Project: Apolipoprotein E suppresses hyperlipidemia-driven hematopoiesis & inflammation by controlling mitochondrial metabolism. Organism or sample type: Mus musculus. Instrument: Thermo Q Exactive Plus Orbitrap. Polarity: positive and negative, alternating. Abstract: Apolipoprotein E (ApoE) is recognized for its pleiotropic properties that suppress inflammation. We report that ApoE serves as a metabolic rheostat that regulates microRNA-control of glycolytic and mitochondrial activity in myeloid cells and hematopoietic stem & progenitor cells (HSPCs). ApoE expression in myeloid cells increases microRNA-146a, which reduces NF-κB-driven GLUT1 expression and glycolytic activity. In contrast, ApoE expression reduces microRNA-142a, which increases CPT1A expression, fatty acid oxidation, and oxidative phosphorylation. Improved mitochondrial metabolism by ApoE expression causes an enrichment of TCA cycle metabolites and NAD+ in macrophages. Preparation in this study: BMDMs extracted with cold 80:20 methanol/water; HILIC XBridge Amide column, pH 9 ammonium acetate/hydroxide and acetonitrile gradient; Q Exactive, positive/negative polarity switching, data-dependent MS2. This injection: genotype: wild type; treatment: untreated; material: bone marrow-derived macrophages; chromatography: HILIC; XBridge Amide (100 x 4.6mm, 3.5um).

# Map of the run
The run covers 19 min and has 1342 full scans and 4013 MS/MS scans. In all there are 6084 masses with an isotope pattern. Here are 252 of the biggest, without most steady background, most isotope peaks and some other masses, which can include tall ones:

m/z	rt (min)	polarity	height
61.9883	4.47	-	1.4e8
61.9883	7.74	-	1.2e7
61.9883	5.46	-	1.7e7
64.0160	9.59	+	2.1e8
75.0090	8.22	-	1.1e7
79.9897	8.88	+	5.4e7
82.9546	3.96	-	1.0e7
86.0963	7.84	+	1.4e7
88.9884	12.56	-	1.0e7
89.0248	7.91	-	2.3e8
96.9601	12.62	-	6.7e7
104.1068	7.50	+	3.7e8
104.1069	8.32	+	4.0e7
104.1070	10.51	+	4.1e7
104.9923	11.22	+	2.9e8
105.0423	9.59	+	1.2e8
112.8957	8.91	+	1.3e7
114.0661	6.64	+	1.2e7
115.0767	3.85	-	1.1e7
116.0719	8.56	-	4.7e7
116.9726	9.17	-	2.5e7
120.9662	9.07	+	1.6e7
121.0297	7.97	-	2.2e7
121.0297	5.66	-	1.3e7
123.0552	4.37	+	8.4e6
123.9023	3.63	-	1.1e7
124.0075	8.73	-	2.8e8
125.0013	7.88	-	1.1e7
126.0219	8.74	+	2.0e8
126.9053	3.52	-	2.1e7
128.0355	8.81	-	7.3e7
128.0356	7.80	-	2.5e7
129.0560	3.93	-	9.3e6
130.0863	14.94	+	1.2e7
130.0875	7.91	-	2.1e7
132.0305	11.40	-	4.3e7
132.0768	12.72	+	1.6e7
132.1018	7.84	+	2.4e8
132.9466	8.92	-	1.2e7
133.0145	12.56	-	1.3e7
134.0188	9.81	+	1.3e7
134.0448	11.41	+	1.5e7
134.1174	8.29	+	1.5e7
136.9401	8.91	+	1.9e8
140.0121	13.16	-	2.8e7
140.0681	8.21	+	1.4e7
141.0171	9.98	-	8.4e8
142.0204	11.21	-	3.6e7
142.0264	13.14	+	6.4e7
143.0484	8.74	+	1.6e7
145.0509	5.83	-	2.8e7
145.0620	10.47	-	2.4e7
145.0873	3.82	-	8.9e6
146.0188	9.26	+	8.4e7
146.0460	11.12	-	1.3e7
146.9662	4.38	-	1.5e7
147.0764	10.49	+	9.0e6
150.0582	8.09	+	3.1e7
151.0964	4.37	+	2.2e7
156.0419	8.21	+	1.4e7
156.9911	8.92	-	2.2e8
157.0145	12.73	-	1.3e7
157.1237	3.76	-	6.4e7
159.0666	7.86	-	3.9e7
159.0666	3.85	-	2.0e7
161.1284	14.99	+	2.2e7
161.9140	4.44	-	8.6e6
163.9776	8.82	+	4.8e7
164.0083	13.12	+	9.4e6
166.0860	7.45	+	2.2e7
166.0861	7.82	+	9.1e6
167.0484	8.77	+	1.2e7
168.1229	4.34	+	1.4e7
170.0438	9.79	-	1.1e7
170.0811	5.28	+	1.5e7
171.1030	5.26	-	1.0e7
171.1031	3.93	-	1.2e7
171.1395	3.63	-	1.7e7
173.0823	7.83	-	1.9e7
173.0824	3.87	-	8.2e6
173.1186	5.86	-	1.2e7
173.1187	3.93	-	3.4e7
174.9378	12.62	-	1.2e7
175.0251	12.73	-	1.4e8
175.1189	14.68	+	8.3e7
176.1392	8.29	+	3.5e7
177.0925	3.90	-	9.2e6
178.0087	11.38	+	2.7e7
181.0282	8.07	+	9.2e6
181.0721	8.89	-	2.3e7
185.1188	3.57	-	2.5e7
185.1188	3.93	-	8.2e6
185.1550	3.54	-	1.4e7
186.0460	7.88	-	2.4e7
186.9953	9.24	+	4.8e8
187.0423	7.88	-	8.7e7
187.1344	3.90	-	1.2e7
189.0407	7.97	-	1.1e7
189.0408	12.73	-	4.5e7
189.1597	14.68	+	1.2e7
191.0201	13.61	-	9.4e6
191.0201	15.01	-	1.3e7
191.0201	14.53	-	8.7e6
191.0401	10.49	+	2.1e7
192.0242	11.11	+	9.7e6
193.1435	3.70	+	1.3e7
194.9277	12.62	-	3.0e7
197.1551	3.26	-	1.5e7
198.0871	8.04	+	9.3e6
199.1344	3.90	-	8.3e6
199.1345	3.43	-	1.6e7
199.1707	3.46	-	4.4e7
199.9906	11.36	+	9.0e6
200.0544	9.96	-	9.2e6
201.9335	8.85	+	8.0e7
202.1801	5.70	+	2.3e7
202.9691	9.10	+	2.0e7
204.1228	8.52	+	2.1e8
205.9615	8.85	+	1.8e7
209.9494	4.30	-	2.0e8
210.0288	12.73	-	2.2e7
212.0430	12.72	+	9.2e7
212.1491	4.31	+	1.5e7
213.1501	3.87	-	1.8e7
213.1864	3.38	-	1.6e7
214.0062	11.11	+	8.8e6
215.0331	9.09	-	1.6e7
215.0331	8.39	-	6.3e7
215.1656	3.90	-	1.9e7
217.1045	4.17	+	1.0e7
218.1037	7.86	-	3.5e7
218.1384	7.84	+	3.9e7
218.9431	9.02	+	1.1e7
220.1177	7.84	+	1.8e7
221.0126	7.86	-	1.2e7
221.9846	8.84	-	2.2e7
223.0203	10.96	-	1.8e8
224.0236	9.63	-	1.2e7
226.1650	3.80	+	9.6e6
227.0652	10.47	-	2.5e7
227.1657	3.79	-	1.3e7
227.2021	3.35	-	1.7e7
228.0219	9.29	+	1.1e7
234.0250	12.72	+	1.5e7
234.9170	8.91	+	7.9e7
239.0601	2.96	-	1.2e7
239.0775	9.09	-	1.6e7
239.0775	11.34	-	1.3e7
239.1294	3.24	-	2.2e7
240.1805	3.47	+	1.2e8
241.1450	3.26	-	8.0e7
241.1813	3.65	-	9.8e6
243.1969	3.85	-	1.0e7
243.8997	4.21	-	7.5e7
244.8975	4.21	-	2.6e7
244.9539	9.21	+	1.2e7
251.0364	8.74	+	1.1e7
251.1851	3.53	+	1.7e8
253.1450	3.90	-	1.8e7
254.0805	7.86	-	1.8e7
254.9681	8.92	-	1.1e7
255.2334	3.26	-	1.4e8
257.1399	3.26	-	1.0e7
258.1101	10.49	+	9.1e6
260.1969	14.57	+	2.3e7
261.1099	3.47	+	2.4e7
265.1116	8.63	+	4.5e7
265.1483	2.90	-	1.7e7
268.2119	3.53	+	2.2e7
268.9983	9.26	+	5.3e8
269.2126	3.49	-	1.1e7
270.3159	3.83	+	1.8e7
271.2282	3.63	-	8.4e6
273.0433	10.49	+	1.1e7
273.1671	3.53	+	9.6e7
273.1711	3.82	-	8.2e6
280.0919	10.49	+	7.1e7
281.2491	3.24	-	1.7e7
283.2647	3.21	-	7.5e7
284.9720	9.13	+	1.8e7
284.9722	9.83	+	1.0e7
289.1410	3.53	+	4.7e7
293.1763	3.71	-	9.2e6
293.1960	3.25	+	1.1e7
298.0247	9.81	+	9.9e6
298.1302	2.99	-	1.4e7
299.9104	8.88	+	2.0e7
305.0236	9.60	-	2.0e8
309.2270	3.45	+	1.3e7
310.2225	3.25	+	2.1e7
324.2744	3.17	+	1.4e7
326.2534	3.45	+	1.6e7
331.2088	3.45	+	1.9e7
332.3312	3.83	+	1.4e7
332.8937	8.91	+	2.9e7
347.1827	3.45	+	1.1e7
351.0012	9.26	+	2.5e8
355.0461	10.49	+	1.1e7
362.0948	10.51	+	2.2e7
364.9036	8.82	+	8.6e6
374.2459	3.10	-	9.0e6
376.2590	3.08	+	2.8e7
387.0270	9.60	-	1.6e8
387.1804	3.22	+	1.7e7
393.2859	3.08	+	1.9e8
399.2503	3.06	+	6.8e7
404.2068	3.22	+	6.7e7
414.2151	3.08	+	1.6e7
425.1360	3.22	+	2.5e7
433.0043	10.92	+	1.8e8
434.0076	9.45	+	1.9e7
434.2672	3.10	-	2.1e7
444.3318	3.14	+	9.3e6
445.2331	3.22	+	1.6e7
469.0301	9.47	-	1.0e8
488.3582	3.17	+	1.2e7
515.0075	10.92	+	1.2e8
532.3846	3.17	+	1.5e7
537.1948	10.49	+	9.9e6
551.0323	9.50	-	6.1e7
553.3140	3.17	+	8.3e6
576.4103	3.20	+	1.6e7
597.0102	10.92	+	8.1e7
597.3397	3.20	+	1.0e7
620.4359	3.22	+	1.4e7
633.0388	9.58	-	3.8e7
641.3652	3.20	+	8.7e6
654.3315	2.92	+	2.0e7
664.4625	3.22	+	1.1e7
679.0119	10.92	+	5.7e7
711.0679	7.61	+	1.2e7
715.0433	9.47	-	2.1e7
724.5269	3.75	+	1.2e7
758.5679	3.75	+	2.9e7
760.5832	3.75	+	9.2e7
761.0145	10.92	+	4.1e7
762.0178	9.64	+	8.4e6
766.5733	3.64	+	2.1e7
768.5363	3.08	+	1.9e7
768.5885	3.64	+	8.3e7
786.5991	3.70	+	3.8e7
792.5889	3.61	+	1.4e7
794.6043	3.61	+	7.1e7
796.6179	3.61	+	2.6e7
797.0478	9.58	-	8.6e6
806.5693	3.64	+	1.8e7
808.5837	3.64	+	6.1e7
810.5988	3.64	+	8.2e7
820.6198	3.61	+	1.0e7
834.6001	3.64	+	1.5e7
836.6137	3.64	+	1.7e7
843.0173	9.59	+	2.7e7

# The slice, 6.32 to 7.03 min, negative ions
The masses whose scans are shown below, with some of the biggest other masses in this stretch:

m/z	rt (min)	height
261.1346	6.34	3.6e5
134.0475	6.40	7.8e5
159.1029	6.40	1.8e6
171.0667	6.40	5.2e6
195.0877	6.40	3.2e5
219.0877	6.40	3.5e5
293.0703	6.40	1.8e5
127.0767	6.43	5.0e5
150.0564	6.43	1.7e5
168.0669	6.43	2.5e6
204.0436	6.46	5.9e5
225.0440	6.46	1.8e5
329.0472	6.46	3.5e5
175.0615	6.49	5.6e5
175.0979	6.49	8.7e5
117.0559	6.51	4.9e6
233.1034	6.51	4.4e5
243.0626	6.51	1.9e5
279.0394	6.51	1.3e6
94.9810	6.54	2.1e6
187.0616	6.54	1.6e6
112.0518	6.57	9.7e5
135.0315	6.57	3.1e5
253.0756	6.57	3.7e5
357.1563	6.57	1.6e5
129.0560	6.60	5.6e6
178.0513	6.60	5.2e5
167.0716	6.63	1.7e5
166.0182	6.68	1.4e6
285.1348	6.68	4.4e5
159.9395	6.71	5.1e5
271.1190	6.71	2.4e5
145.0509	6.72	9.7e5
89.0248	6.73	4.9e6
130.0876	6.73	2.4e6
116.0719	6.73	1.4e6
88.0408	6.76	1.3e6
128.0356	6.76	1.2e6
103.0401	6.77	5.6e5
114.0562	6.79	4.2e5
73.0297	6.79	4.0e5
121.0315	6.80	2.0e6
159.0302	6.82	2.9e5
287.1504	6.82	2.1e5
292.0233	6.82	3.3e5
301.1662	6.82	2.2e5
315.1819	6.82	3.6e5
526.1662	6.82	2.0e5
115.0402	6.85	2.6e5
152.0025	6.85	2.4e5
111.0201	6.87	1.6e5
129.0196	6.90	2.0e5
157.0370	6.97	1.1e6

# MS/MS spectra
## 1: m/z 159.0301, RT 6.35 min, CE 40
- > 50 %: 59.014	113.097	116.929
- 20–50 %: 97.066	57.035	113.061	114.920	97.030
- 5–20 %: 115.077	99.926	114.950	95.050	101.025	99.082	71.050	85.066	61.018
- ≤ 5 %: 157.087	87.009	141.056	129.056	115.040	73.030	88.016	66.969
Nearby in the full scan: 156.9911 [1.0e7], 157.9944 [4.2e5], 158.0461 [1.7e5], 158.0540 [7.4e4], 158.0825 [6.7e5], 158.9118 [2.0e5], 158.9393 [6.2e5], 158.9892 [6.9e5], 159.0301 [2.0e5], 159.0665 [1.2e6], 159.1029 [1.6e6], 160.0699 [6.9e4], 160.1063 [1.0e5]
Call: Composition C6H7O5-; not identified further. The spectrum may be mixed.

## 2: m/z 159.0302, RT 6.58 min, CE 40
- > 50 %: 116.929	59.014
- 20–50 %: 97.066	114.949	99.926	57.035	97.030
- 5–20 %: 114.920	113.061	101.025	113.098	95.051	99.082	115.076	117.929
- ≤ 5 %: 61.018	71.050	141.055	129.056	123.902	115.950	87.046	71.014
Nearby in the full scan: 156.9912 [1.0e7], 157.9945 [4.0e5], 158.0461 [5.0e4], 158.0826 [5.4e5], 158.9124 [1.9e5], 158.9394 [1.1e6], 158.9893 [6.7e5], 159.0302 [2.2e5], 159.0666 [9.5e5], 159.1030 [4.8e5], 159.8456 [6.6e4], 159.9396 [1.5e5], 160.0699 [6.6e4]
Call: Composition C6H7O5-; not identified further. Much of the strong signal is not assigned to this ion. The spectrum may be mixed.

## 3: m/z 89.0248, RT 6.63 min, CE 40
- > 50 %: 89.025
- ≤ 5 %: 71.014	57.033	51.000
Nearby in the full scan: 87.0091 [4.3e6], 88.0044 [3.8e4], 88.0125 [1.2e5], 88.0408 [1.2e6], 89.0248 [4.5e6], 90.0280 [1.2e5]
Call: Ion C3H5O3-, likely [M-H]- of C3H6O3; structure open.

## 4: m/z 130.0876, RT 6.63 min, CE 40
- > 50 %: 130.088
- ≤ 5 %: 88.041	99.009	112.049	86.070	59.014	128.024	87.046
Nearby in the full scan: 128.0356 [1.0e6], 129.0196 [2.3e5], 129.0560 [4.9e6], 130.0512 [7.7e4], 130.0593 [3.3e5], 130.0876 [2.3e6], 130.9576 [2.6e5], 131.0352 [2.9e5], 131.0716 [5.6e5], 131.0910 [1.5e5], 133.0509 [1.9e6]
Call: Composition C6H12NO2-; not identified further.

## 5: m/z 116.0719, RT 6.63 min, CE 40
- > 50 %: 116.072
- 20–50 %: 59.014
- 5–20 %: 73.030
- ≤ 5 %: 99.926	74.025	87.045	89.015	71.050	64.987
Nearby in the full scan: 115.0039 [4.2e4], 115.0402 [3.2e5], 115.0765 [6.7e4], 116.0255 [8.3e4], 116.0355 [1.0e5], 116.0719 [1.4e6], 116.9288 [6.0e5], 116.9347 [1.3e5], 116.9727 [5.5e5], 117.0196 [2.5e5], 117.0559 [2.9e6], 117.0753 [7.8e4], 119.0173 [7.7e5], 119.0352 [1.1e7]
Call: Composition C5H10NO2-; not identified further. (p = 1.00).
Fragment ions:
- m/z 59.014 C2H3O2- (C3H7N lost)
- m/z 71.050 C4H7O- (CH3NO lost)
- m/z 73.030 C3H5O2- (C2H5N lost)
- m/z 74.025 C2H4NO2- (C3H6 lost)
- m/z 87.045 C4H7O2- (CH3N lost)
- m/z 116.072 precursor

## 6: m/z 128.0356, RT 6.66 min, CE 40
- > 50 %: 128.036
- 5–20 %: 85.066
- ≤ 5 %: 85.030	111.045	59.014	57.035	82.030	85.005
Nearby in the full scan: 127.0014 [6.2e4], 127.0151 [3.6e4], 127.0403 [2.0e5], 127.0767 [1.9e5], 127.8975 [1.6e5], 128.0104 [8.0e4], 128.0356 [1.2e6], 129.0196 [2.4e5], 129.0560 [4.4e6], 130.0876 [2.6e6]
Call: Composition C5H6NO3-; not identified further. (p = 1.00).
Fragment ions:
- m/z 57.035 C3H5O- (C2HNO2 lost)
- m/z 59.014 C2H3O2- (C3H3NO lost)
- m/z 82.030 C4H4NO- (CH2O2 lost)
- m/z 85.030 C4H5O2- (HNCO lost)
- m/z 128.036 precursor

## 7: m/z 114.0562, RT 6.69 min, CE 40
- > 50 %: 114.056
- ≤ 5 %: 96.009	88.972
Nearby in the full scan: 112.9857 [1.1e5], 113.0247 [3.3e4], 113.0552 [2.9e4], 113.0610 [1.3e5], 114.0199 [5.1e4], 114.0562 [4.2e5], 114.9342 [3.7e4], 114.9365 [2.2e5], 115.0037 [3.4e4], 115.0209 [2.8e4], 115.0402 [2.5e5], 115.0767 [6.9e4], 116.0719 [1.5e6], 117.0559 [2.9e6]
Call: Composition C5H8NO2-; not identified further. This scan alone may not settle the call.

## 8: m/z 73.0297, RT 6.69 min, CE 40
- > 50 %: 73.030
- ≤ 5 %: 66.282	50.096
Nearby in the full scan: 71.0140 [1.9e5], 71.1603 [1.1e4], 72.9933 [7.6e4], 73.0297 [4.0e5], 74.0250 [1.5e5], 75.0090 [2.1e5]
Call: Ion formula probably C3H5O2-. This scan alone may not settle the call.

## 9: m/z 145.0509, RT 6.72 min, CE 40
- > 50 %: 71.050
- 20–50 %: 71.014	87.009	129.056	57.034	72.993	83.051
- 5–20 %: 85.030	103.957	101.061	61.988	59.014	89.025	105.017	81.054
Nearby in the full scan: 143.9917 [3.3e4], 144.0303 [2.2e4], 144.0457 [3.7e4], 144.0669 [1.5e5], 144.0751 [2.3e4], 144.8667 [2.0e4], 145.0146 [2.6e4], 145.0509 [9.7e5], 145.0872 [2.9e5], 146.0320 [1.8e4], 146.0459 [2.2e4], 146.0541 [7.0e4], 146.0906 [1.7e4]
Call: Composition C6H9O4-; not identified further. (p = 1.00).
Fragment ions:
- m/z 57.034 C3H5O- (C3H4O3 lost)
- m/z 59.014 C2H3O2- (C4H6O2 lost)
- m/z 71.014 C3H3O2- (C3H6O2 lost)
- m/z 71.050 C4H7O- (C2H2O3 lost)
- m/z 72.993 C2HO3- (C4H8O lost)
- m/z 83.051 C5H7O- (CH2O3 lost)
- m/z 85.030 C4H5O2- (C2H4O2 lost)
- m/z 87.009 C3H3O3- (C3H6O lost)
- m/z 89.025 C3H5O3- (C3H4O lost)
- m/z 101.061 C5H9O2- (CO2 lost)

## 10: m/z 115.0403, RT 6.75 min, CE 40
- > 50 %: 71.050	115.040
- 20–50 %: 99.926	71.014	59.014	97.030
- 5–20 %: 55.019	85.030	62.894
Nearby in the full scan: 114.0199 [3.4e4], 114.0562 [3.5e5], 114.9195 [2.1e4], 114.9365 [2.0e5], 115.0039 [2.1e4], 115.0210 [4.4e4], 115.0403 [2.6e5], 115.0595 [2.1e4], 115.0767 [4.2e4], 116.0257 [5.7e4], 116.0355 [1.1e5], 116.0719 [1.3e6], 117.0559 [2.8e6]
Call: Composition C5H7O3-; not identified further. (p = 1.00).
Fragment ions:
- m/z 55.019 C3H3O- (C2H4O2 lost)
- m/z 59.014 C2H3O2- (C3H4O lost)
- m/z 71.014 C3H3O2- (C2H4O lost)
- m/z 71.050 C4H7O- (CO2 lost)
- m/z 85.030 C4H5O2- (CH2O lost)
- m/z 97.030 C5H5O2- (H2O lost)
- m/z 115.040 precursor

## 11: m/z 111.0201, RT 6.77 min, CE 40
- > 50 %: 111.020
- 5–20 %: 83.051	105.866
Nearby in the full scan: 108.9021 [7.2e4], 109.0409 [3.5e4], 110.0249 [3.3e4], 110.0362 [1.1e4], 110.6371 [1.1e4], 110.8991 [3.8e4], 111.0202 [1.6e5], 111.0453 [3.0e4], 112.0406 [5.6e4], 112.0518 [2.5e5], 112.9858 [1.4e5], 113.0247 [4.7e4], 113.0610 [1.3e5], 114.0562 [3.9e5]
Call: Composition C4H3N2O2-; not identified further. This scan alone may not settle the call.

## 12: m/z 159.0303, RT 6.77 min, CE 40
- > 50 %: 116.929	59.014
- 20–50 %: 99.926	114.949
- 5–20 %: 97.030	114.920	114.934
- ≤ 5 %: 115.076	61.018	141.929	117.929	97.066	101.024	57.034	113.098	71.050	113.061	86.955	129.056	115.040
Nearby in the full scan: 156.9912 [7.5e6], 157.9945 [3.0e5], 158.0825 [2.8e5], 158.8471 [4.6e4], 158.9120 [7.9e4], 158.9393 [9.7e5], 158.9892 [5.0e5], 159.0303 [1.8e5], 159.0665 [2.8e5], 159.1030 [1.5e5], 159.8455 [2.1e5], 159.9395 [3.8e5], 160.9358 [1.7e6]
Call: Composition C6H7O5-; not identified further. Much of the strong signal is not assigned to this ion. The spectrum may be mixed.

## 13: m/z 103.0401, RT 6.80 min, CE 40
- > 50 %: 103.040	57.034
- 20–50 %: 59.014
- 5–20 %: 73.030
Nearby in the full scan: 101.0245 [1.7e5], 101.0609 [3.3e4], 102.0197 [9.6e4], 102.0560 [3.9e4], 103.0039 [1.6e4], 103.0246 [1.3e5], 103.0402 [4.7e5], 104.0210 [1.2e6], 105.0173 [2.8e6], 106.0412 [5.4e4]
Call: Composition C4H7O3-; not identified further. (p = 1.00).
Fragment ions:
- m/z 57.034 C3H5O- (CH2O2 lost)
- m/z 59.014 C2H3O2- (C2H4O lost)
- m/z 73.030 C3H5O2- (CH2O lost)
- m/z 103.040 precursor

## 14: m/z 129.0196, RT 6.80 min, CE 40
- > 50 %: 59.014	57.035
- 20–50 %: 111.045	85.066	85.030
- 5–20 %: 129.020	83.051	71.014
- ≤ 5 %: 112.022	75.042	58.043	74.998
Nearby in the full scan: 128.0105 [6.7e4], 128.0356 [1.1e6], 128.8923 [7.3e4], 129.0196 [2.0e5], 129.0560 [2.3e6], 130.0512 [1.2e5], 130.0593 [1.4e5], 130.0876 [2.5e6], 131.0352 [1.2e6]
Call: Ion C5H5O4-, likely [M-H]- of C5H6O4; structure open. (p = 0.96).
Fragment ions:
- m/z 57.035 C3H5O- (C2O3 lost)
- m/z 59.014 C2H3O2- (C3H2O2 lost)
- m/z 71.014 C3H3O2- (C2H2O2 lost)
- m/z 85.030 C4H5O2- (CO2 lost)
- m/z 129.020 precursor
Structure candidates for C5H6O4 [M-H]-, most likely first:
- Itaconic acid, C=C(CC(=O)O)C(=O)O, p=0.46
- Acetylpyruvic acid, CC(=O)CC(=O)C(=O)O, p=0.09
- 3-hydroxy-3-methyloxolane-2,5-dione, CC1(O)CC(=O)OC1=O, p=0.04
- O=C1CCC(C(=O)O)O1, p=0.04
- something else, p=0.37

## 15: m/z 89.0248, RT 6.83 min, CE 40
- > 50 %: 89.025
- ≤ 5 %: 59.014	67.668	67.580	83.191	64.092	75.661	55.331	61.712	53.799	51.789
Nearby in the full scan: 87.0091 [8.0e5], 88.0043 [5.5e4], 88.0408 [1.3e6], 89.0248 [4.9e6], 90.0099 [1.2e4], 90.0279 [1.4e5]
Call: Ion formula probably C3H5O3-. This scan alone may not settle the call.

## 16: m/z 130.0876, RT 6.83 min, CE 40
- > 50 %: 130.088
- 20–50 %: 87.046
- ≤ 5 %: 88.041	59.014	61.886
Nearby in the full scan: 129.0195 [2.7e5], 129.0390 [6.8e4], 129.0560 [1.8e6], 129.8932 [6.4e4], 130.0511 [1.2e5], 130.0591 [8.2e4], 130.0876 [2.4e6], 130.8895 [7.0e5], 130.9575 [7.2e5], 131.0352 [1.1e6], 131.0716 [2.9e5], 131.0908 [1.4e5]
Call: Composition C6H12NO2-; not identified further. (p = 1.00).
Fragment ions:
- m/z 59.014 C2H3O2- (C4H9N lost)
- m/z 87.046 C4H7O2- (C2H5N lost)
- m/z 88.041 C3H6NO2- (C3H6 lost)
- m/z 130.088 precursor

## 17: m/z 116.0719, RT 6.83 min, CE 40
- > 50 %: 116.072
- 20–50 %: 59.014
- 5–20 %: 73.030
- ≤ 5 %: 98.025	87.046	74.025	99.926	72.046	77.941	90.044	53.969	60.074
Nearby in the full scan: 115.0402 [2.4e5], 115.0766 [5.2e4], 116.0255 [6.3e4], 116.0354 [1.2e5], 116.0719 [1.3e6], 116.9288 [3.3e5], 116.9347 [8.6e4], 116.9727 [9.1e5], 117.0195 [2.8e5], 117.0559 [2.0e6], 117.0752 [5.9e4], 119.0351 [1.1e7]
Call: Composition C5H10NO2-; not identified further. (p = 1.00).
Fragment ions:
- m/z 59.014 C2H3O2- (C3H7N lost)
- m/z 72.046 C3H6NO- (C2H4O lost)
- m/z 73.030 C3H5O2- (C2H5N lost)
- m/z 74.025 C2H4NO2- (C3H6 lost)
- m/z 87.046 C4H7O2- (CH3N lost)
- m/z 116.072 precursor

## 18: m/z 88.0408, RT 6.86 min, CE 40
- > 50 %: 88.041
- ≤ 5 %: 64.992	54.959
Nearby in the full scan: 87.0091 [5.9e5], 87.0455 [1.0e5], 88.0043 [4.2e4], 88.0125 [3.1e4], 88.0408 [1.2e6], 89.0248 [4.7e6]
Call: Ion formula probably C3H6NO2-. This scan alone may not settle the call.

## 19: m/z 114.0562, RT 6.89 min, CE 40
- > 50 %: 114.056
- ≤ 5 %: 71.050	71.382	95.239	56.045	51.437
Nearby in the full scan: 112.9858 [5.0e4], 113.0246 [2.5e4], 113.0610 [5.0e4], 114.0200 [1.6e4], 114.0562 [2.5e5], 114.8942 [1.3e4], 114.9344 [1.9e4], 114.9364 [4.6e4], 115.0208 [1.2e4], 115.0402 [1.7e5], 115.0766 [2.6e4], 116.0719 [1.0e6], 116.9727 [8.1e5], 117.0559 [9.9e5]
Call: Composition C5H8NO2-; not identified further. This scan alone may not settle the call.

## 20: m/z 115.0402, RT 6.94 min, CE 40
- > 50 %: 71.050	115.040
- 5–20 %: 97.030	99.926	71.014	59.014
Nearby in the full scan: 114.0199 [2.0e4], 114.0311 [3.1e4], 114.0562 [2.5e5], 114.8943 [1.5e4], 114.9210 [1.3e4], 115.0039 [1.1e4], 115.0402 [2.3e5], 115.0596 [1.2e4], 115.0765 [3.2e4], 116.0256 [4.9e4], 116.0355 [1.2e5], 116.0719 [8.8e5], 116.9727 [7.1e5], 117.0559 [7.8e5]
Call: Composition C5H7O3-; not identified further. (p = 1.00).
Fragment ions:
- m/z 59.014 C2H3O2- (C3H4O lost)
- m/z 71.014 C3H3O2- (C2H4O lost)
- m/z 71.050 C4H7O- (CO2 lost)
- m/z 97.030 C5H5O2- (H2O lost)
- m/z 115.040 precursor

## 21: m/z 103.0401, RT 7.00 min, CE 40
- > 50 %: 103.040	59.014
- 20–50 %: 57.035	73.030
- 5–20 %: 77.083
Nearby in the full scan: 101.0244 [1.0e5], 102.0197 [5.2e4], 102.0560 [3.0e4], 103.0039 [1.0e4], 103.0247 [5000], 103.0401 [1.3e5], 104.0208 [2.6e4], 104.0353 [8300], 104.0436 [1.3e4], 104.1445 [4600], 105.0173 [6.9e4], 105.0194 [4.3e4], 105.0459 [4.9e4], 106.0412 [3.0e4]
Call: Composition C4H7O3-; not identified further. (p = 1.00).
Fragment ions:
- m/z 57.035 C3H5O- (CH2O2 lost)
- m/z 59.014 C2H3O2- (C2H4O lost)
- m/z 73.030 C3H5O2- (CH2O lost)
- m/z 103.040 precursor

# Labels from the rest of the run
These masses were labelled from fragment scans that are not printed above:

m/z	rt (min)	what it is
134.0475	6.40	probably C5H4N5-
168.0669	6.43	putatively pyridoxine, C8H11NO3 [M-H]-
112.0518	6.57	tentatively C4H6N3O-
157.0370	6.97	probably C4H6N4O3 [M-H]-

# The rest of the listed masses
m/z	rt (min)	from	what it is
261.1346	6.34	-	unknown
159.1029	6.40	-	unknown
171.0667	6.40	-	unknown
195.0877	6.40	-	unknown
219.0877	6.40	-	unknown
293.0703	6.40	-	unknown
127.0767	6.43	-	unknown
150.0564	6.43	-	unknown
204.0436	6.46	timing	probably [M+Cl]- of the molecule that gives 168.0669 (putatively pyridoxine)
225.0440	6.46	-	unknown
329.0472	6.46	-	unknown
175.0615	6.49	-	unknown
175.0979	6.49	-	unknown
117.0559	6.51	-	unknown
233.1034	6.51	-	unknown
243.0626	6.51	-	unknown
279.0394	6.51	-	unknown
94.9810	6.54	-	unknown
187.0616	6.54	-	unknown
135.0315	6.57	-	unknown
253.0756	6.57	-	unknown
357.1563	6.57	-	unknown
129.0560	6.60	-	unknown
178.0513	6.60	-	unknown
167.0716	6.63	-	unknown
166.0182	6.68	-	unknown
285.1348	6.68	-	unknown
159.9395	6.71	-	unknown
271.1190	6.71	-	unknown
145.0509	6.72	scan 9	C6H9O4-
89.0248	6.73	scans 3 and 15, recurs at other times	probably C3H6O3 [M-H]- (perhaps background, or a peak's tail)
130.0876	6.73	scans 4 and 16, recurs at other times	probably C6H12NO2- (perhaps background, or a peak's tail)
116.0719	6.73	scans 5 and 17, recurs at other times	C5H10NO2- (perhaps background, or a peak's tail)
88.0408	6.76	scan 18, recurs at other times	tentatively C3H6NO2- (perhaps background, or a peak's tail)
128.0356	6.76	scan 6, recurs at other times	C5H6NO3- (perhaps background, or a peak's tail)
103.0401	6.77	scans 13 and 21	C4H7O3-
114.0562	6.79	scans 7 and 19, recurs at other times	probably C5H8NO2- (perhaps background, or a peak's tail)
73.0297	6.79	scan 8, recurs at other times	tentatively C3H5O2- (perhaps background, or a peak's tail)
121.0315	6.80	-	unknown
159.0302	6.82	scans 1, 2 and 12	probably C6H7O5- (the spectrum may be mixed)
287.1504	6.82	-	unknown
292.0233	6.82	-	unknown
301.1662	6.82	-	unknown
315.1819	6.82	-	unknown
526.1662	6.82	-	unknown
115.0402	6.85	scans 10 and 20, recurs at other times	C5H7O3- (perhaps background, or a peak's tail)
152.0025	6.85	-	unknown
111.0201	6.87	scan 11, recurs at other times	probably C4H3N2O2- (perhaps background, or a peak's tail)
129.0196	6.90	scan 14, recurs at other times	probably C5H6O4 [M-H]- (perhaps background, or a peak's tail)

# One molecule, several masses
- At 6.43 min, 2 masses probably come from one molecule, putatively pyridoxine (C8H11NO3): 168.0669 [M-H]- and 204.0436 [M+Cl]-.